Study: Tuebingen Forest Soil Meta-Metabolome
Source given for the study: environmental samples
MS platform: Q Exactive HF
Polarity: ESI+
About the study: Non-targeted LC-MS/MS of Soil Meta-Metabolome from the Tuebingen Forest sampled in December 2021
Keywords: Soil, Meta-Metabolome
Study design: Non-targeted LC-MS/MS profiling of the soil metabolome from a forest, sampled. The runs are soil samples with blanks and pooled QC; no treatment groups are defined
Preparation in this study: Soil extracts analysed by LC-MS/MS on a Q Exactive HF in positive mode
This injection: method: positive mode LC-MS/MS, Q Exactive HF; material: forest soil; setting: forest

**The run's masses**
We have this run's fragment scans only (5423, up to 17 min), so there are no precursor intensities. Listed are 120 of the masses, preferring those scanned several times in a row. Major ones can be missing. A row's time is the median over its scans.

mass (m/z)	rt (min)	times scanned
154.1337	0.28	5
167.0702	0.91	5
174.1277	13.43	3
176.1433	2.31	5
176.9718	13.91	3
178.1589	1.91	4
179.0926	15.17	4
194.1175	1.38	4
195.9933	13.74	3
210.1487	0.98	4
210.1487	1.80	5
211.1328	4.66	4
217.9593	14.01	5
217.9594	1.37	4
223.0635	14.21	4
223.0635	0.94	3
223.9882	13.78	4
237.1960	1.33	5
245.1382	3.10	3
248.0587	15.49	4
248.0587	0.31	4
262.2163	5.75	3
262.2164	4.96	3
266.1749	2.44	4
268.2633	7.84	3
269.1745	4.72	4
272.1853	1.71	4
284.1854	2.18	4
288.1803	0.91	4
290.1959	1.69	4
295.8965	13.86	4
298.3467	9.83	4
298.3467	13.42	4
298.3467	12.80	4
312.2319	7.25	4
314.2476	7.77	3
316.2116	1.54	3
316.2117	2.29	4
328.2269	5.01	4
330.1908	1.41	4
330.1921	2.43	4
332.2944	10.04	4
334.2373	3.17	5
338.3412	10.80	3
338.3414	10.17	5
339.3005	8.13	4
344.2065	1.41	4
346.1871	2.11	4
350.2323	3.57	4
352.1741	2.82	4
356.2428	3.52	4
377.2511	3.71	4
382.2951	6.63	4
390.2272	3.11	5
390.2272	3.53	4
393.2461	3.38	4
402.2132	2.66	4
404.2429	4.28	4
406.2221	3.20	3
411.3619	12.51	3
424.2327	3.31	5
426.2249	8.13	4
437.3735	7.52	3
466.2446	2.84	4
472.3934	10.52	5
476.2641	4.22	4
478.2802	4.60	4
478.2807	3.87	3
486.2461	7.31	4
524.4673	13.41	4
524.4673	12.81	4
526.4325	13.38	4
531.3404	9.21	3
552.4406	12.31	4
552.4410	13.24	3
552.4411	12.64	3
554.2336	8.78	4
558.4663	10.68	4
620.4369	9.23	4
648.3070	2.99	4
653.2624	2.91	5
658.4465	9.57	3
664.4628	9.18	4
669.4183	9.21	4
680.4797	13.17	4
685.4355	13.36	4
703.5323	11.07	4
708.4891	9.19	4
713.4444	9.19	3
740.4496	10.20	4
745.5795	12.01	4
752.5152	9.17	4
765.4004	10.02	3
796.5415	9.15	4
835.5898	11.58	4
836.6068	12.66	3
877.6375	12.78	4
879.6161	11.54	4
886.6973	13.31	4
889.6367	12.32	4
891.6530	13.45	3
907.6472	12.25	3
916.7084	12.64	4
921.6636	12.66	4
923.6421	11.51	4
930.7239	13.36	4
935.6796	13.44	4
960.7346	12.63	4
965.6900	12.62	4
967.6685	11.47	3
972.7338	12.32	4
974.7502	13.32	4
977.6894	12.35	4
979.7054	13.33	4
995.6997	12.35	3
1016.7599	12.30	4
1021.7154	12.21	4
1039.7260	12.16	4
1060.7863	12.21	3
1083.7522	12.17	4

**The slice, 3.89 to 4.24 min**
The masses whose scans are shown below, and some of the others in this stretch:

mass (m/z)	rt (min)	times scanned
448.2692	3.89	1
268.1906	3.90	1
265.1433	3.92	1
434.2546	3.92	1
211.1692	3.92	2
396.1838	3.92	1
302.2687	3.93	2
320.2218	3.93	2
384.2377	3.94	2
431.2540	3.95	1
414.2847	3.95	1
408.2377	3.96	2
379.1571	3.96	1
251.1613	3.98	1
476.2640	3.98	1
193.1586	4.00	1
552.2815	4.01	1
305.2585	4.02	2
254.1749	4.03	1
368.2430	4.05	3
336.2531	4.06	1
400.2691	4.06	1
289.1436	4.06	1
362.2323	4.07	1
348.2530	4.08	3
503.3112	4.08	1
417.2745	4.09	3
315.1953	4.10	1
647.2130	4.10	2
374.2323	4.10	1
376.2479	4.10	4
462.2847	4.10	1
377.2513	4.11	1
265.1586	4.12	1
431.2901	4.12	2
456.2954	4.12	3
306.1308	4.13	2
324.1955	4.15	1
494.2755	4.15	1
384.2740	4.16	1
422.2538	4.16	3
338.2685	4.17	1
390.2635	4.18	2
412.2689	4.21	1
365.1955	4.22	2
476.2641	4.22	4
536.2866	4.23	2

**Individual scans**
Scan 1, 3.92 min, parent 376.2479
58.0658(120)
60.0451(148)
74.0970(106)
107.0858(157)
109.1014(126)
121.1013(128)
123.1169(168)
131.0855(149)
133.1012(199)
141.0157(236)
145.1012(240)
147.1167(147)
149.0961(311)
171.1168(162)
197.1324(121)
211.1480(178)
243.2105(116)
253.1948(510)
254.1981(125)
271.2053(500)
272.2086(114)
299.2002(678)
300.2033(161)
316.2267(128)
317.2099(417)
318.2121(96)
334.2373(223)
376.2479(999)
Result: Composition C22H34NO4+; not identified further. Class: Prenol lipids.
Peak assignments: 107.0858 = C8H11+ | 109.1014 = C8H13+ | 149.0961 = C10H13O+ | 197.1324 = C15H17+ | 211.1480 = C16H19+ | 243.2105 = C18H27+ | 253.1948 = C19H25+ | 271.2053 = C19H27O+ | 299.2002 = C20H27O2+ | 316.2267 = C20H30NO2+ | 334.2373 = C20H32NO3+ | 376.2479 = precursor

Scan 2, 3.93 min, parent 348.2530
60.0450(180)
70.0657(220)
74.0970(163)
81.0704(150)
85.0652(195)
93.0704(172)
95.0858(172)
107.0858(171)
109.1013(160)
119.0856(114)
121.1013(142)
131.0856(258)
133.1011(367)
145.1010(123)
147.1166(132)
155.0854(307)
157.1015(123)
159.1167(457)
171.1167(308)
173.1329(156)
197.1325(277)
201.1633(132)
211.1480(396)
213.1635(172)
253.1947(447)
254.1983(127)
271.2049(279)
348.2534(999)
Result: Composition C21H34NO3+; not identified further.
Peak assignments: 60.0450 = C2H6NO+ | 70.0657 = C4H8N+ | 74.0970 = C4H12N+ | 81.0704 = C6H9+ | 85.0652 = C5H9O+ | 93.0704 = C7H9+ | 95.0858 = C7H11+ | 107.0858 = C8H11+ | 109.1013 = C8H13+ | 119.0856 = C9H11+ | 155.0854 = C12H11+ | 201.1633 = C15H21+ | 213.1635 = C16H21+ | 253.1947 = C19H25+ | 348.2534 = precursor

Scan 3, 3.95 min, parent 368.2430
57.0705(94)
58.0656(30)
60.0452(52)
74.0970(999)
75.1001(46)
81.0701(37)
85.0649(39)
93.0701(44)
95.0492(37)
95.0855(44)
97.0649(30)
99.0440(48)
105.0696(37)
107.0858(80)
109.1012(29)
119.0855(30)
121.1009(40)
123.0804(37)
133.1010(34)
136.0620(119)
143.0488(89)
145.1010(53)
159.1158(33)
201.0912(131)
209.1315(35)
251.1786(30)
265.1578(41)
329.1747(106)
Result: Composition C20H34NO5+; not identified further.
Peak assignments: 57.0705 = C4H9+ | 93.0701 = C7H9+ | 95.0855 = C7H11+ | 99.0440 = C5H7O2+ | 107.0858 = C8H11+ | 143.0488 = C10H7O+ | 201.0912 = C13H13O2+

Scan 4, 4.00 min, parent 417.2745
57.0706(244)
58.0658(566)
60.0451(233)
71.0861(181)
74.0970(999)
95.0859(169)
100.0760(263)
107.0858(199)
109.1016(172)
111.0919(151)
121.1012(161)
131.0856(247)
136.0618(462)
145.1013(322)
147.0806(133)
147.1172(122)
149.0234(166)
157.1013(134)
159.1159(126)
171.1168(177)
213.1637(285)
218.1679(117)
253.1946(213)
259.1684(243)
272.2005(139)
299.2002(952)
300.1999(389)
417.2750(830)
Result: Composition C24H37N2O4+; not identified further. Another ion of the same compound would help confirm this.
Peak assignments: 57.0706 = C4H9+ | 58.0658 = C3H8N+ | 60.0451 = C2H6NO+ | 71.0861 = C5H11+ | 74.0970 = C4H12N+ | 95.0859 = C7H11+ | 100.0760 = C5H10NO+ | 107.0858 = C8H11+ | 109.1016 = C8H13+ | 111.0919 = C6H11N2+ | 147.0806 = C10H11O+ | 149.0234 = C8H5O3+ | 213.1637 = C16H21+ | 253.1946 = C19H25+ | 272.2005 = C18H26NO+ | 299.2002 = C20H27O2+ | 417.2750 = precursor

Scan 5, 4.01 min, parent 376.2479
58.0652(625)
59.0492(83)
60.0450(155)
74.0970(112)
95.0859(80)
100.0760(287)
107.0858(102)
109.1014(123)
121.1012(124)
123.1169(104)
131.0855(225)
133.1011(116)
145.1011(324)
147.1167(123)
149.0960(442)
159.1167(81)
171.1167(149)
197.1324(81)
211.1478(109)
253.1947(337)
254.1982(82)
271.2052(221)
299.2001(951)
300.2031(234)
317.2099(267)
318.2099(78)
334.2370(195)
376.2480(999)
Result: Composition C22H34NO4+; not identified further. Class: Prenol lipids.
Peak assignments: 58.0652 = C3H8N+ | 59.0492 = C3H7O+ | 60.0450 = C2H6NO+ | 74.0970 = C4H12N+ | 95.0859 = C7H11+ | 100.0760 = C5H10NO+ | 107.0858 = C8H11+ | 109.1014 = C8H13+ | 149.0960 = C10H13O+ | 197.1324 = C15H17+ | 211.1478 = C16H19+ | 253.1947 = C19H25+ | 271.2052 = C19H27O+ | 299.2001 = C20H27O2+ | 376.2480 = precursor

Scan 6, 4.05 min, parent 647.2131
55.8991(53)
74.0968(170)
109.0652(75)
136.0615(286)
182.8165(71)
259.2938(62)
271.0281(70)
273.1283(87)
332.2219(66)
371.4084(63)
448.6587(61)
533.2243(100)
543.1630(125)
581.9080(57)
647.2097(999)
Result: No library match. Formula: undetermined. By mass alone: 109.0652 C7H9O+, 74.0968 C4H12N+.

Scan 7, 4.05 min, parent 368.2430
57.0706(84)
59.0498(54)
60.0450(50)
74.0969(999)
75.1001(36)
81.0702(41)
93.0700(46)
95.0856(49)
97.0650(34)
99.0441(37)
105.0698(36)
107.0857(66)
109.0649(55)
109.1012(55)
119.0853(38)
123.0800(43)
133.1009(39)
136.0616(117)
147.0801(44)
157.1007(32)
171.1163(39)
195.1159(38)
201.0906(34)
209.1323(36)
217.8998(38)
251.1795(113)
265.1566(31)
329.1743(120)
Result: Composition C20H34NO5+; not identified further.
Peak assignments: 57.0706 = C4H9+ | 59.0498 = C3H7O+ | 81.0702 = C6H9+ | 93.0700 = C7H9+ | 95.0856 = C7H11+ | 107.0857 = C8H11+ | 109.0649 = C7H9O+ | 109.1012 = C8H13+ | 123.0800 = C8H11O+ | 147.0801 = C10H11O+ | 251.1795 = C19H23+

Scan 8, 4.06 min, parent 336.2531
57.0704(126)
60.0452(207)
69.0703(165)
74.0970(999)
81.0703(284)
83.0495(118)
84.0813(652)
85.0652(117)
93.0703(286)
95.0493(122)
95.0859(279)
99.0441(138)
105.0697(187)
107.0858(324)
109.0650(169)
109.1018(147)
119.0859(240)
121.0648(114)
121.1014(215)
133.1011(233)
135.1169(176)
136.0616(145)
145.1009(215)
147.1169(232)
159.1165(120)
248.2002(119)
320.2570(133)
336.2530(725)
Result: Composition C20H34NO3+; not identified further.
Peak assignments: 57.0704 = C4H9+ | 60.0452 = C2H6NO+ | 69.0703 = C5H9+ | 74.0970 = C4H12N+ | 81.0703 = C6H9+ | 83.0495 = C5H7O+ | 84.0813 = C5H10N+ | 85.0652 = C5H9O+ | 93.0703 = C7H9+ | 95.0493 = C6H7O+ | 95.0859 = C7H11+ | 99.0441 = C5H7O2+ | 105.0697 = C8H9+ | 107.0858 = C8H11+ | 109.0650 = C7H9O+ | 109.1018 = C8H13+ | 119.0859 = C9H11+ | 121.0648 = C8H9O+ | 248.2002 = C16H26NO+ | 336.2530 = precursor

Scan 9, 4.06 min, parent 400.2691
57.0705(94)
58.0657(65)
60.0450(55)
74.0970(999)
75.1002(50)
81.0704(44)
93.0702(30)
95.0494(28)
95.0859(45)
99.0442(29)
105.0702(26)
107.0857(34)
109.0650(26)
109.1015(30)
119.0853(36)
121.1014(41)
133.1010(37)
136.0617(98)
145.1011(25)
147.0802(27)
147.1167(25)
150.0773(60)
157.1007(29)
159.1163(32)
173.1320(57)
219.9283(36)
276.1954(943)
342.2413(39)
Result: Best ion formula, uncertain: C21H38NO6+.
Peak assignments: 57.0705 = C4H9+ | 81.0704 = C6H9+ | 95.0859 = C7H11+ | 150.0773 = C5H12NO4+

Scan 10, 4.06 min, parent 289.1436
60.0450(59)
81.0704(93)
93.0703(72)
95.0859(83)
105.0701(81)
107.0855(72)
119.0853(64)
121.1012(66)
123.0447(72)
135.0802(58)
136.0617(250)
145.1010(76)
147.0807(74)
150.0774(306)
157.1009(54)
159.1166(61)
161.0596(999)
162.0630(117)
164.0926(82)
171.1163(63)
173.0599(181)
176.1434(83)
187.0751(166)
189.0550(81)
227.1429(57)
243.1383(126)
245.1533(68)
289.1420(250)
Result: Composition C17H21O4+; not identified further.
Peak assignments: 81.0704 = C6H9+ | 93.0703 = C7H9+ | 95.0859 = C7H11+ | 105.0701 = C8H9+ | 107.0855 = C8H11+ | 119.0853 = C9H11+ | 123.0447 = C7H7O2+ | 135.0802 = C9H11O+ | 147.0807 = C10H11O+ | 161.0596 = C10H9O2+ | 173.0599 = C11H9O2+ | 187.0751 = C12H11O2+ | 189.0550 = C11H9O3+ | 227.1429 = C16H19O+ | 243.1383 = C16H19O2+ | 245.1533 = C16H21O2+ | 289.1420 = precursor

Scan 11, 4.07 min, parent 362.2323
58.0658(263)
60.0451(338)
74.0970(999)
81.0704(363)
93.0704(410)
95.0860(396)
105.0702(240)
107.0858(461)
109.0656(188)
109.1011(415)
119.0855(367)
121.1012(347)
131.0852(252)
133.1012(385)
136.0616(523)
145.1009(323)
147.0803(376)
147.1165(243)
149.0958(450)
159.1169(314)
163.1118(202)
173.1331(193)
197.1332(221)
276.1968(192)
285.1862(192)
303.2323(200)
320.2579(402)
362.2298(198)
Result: Composition C21H32NO4+; not identified further.
Peak assignments: 81.0704 = C6H9+ | 93.0704 = C7H9+ | 95.0860 = C7H11+ | 105.0702 = C8H9+ | 107.0858 = C8H11+ | 109.0656 = C7H9O+ | 109.1011 = C8H13+ | 119.0855 = C9H11+ | 147.0803 = C10H11O+ | 149.0958 = C10H13O+ | 163.1118 = C11H15O+ | 197.1332 = C15H17+ | 276.1968 = C17H26NO2+ | 285.1862 = C19H25O2+ | 303.2323 = C20H31O2+ | 362.2298 = precursor

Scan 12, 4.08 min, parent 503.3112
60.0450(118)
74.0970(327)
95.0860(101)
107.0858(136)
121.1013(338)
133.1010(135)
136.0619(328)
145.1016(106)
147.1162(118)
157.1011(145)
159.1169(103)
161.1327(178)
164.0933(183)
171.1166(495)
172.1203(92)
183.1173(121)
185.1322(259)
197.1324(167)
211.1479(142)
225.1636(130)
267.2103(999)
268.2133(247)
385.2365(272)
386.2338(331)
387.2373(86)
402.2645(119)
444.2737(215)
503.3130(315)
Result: Composition C28H43N2O6+; not identified further. Another ion of the same compound would help confirm this.
Peak assignments: 60.0450 = C2H6NO+ | 74.0970 = C4H12N+ | 95.0860 = C7H11+ | 107.0858 = C8H11+ | 161.1327 = C12H17+ | 183.1173 = C14H15+ | 185.1322 = C14H17+ | 197.1324 = C15H17+ | 211.1479 = C16H19+ | 225.1636 = C17H21+ | 267.2103 = C20H27+ | 386.2338 = C23H32NO4+ | 402.2645 = C24H36NO4+ | 444.2737 = C26H38NO5+ | 503.3130 = precursor

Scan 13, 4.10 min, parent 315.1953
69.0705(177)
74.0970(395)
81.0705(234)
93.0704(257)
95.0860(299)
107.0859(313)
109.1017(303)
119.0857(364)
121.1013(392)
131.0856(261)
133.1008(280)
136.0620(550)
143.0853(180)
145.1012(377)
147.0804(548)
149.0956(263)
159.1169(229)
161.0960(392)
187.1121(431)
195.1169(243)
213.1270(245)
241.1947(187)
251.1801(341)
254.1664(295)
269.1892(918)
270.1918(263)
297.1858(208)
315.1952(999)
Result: Ion C20H27O3+, likely [M+H]+ of C20H26O3; structure open.
Peak assignments: 69.0705 = C5H9+ | 81.0705 = C6H9+ | 93.0704 = C7H9+ | 95.0860 = C7H11+ | 107.0859 = C8H11+ | 109.1017 = C8H13+ | 119.0857 = C9H11+ | 143.0853 = C11H11+ | 147.0804 = C10H11O+ | 149.0956 = C10H13O+ | 161.0960 = C11H13O+ | 187.1121 = C13H15O+ | 195.1169 = C15H15+ | 213.1270 = C15H17O+ | 241.1947 = C18H25+ | 251.1801 = C19H23+ | 254.1664 = C18H22O+• | 297.1858 = C20H25O2+ | 315.1952 = precursor

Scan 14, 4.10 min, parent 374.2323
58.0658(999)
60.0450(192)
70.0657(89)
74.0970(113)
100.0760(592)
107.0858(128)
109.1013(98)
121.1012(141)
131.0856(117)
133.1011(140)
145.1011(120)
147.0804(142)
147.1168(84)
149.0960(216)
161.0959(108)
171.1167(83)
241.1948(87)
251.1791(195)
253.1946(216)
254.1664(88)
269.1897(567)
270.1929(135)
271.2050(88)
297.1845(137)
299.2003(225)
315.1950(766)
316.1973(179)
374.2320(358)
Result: Best ion formula, uncertain: C22H32NO4+.
Peak assignments: 58.0658 = C3H8N+ | 60.0450 = C2H6NO+ | 70.0657 = C4H8N+ | 74.0970 = C4H12N+ | 100.0760 = C5H10NO+ | 107.0858 = C8H11+ | 109.1013 = C8H13+ | 147.0804 = C10H11O+ | 149.0960 = C10H13O+ | 161.0959 = C11H13O+ | 241.1948 = C18H25+ | 251.1791 = C19H23+ | 253.1946 = C19H25+ | 269.1897 = C19H25O+ | 297.1845 = C20H25O2+ | 299.2003 = C20H27O2+ | 315.1950 = C20H27O3+ | 374.2320 = precursor

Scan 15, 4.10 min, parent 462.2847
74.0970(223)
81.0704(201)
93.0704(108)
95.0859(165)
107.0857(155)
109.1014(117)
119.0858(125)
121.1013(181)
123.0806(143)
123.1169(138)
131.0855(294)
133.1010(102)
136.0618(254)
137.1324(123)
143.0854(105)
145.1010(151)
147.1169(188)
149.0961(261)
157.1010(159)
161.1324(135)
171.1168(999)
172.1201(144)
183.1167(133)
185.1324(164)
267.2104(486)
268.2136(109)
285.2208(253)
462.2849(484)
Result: Composition C26H40NO6+; not identified further.
Peak assignments: 81.0704 = C6H9+ | 93.0704 = C7H9+ | 95.0859 = C7H11+ | 107.0857 = C8H11+ | 109.1014 = C8H13+ | 119.0858 = C9H11+ | 123.0806 = C8H11O+ | 137.1324 = C10H17+ | 143.0854 = C11H11+ | 149.0961 = C10H13O+ | 161.1324 = C12H17+ | 183.1167 = C14H15+ | 185.1324 = C14H17+ | 267.2104 = C20H27+ | 285.2208 = C20H29O+ | 462.2849 = precursor

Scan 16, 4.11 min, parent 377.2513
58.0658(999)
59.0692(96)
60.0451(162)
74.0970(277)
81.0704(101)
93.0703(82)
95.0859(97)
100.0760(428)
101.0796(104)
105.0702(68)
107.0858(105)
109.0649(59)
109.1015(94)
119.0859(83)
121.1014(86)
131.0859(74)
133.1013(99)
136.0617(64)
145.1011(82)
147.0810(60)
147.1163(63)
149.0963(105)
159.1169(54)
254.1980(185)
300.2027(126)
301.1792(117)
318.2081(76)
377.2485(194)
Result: Composition C22H34NO4+; not identified further. What was isolated is the M+1 isotope of that ion.

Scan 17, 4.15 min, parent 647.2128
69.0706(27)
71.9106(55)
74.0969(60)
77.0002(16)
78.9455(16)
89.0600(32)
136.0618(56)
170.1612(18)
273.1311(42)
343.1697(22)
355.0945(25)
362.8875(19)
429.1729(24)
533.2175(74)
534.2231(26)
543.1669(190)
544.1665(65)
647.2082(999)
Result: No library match. Formula: undetermined. By mass alone: 89.0600 C4H9O2+, 74.0969 C4H12N+. Commonly read as 89.0600 (polyethylene glycol unit), though other structures fit.

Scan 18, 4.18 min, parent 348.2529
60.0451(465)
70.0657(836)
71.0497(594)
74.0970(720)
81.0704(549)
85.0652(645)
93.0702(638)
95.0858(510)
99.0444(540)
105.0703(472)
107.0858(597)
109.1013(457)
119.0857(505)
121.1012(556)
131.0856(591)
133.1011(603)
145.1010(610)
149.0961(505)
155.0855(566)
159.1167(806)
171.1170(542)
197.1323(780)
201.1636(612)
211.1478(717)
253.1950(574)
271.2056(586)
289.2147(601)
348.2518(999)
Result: Composition C21H34NO3+; not identified further.
Peak assignments: 60.0451 = C2H6NO+ | 70.0657 = C4H8N+ | 71.0497 = C4H7O+ | 74.0970 = C4H12N+ | 81.0704 = C6H9+ | 85.0652 = C5H9O+ | 93.0702 = C7H9+ | 95.0858 = C7H11+ | 99.0444 = C5H7O2+ | 105.0703 = C8H9+ | 107.0858 = C8H11+ | 109.1013 = C8H13+ | 119.0857 = C9H11+ | 149.0961 = C10H13O+ | 155.0855 = C12H11+ | 201.1636 = C15H21+ | 253.1950 = C19H25+ | 271.2056 = C19H27O+ | 348.2518 = precursor

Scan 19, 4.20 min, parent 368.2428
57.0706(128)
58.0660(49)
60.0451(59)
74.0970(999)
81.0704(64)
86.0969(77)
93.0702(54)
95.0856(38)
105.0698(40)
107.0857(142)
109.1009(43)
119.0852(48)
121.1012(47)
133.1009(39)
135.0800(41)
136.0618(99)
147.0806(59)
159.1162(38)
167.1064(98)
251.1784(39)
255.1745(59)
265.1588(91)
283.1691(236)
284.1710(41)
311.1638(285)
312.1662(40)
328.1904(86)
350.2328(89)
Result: Composition C20H34NO5+; not identified further.
Peak assignments: 57.0706 = C4H9+ | 81.0704 = C6H9+ | 93.0702 = C7H9+ | 105.0698 = C8H9+ | 107.0857 = C8H11+ | 109.1009 = C8H13+ | 119.0852 = C9H11+ | 135.0800 = C9H11O+ | 147.0806 = C10H11O+ | 167.1064 = C10H15O2+ | 255.1745 = C18H23O+ | 265.1588 = C19H21O+ | 283.1691 = C19H23O2+ | 350.2328 = C20H32NO4+

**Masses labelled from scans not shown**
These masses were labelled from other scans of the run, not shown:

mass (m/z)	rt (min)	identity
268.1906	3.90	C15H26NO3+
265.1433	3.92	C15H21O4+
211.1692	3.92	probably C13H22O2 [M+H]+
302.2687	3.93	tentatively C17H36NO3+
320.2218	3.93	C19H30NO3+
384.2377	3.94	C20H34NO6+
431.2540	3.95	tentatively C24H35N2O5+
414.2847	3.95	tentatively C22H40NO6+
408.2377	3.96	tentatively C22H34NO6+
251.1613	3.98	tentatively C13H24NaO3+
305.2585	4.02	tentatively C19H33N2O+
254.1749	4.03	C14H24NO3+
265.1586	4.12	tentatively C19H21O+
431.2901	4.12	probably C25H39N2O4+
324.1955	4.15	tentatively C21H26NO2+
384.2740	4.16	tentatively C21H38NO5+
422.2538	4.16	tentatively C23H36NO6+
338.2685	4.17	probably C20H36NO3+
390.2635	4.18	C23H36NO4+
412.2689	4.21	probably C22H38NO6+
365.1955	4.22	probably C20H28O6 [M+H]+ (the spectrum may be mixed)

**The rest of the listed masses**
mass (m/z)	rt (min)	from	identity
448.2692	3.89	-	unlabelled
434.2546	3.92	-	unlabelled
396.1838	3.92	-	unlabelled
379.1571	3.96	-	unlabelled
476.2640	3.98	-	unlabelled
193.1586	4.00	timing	probably [M+H-H2O]+ of the molecule that gives 211.1692 (C13H22O2)
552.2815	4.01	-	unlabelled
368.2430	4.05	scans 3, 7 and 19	C20H34NO5+
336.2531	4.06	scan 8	C20H34NO3+
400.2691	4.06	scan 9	tentatively C21H38NO6+
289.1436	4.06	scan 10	C17H21O4+
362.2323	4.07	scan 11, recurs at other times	C21H32NO4+ (perhaps background, or a peak's tail)
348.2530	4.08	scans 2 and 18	C21H34NO3+
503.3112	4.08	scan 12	probably C28H43N2O6+
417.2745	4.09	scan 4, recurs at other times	probably C24H37N2O4+ (perhaps background, or a peak's tail)
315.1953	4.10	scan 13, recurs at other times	probably C20H26O3 [M+H]+ (perhaps background, or a peak's tail)
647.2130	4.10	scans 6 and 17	unlabelled
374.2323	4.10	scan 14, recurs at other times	tentatively C22H32NO4+ (perhaps background, or a peak's tail)
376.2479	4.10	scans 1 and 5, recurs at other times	C22H34NO4+ (perhaps background, or a peak's tail)
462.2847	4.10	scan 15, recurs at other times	C26H40NO6+ (perhaps background, or a peak's tail)
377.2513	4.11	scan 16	perhaps an isotope peak of C22H34NO4+
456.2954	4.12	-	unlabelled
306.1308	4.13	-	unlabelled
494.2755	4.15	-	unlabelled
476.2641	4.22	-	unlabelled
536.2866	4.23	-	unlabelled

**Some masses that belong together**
- At 3.92 min, 2 masses probably come from one molecule, C13H22O2: 211.1692 [M+H]+ and 193.1586 [M+H-H2O]+.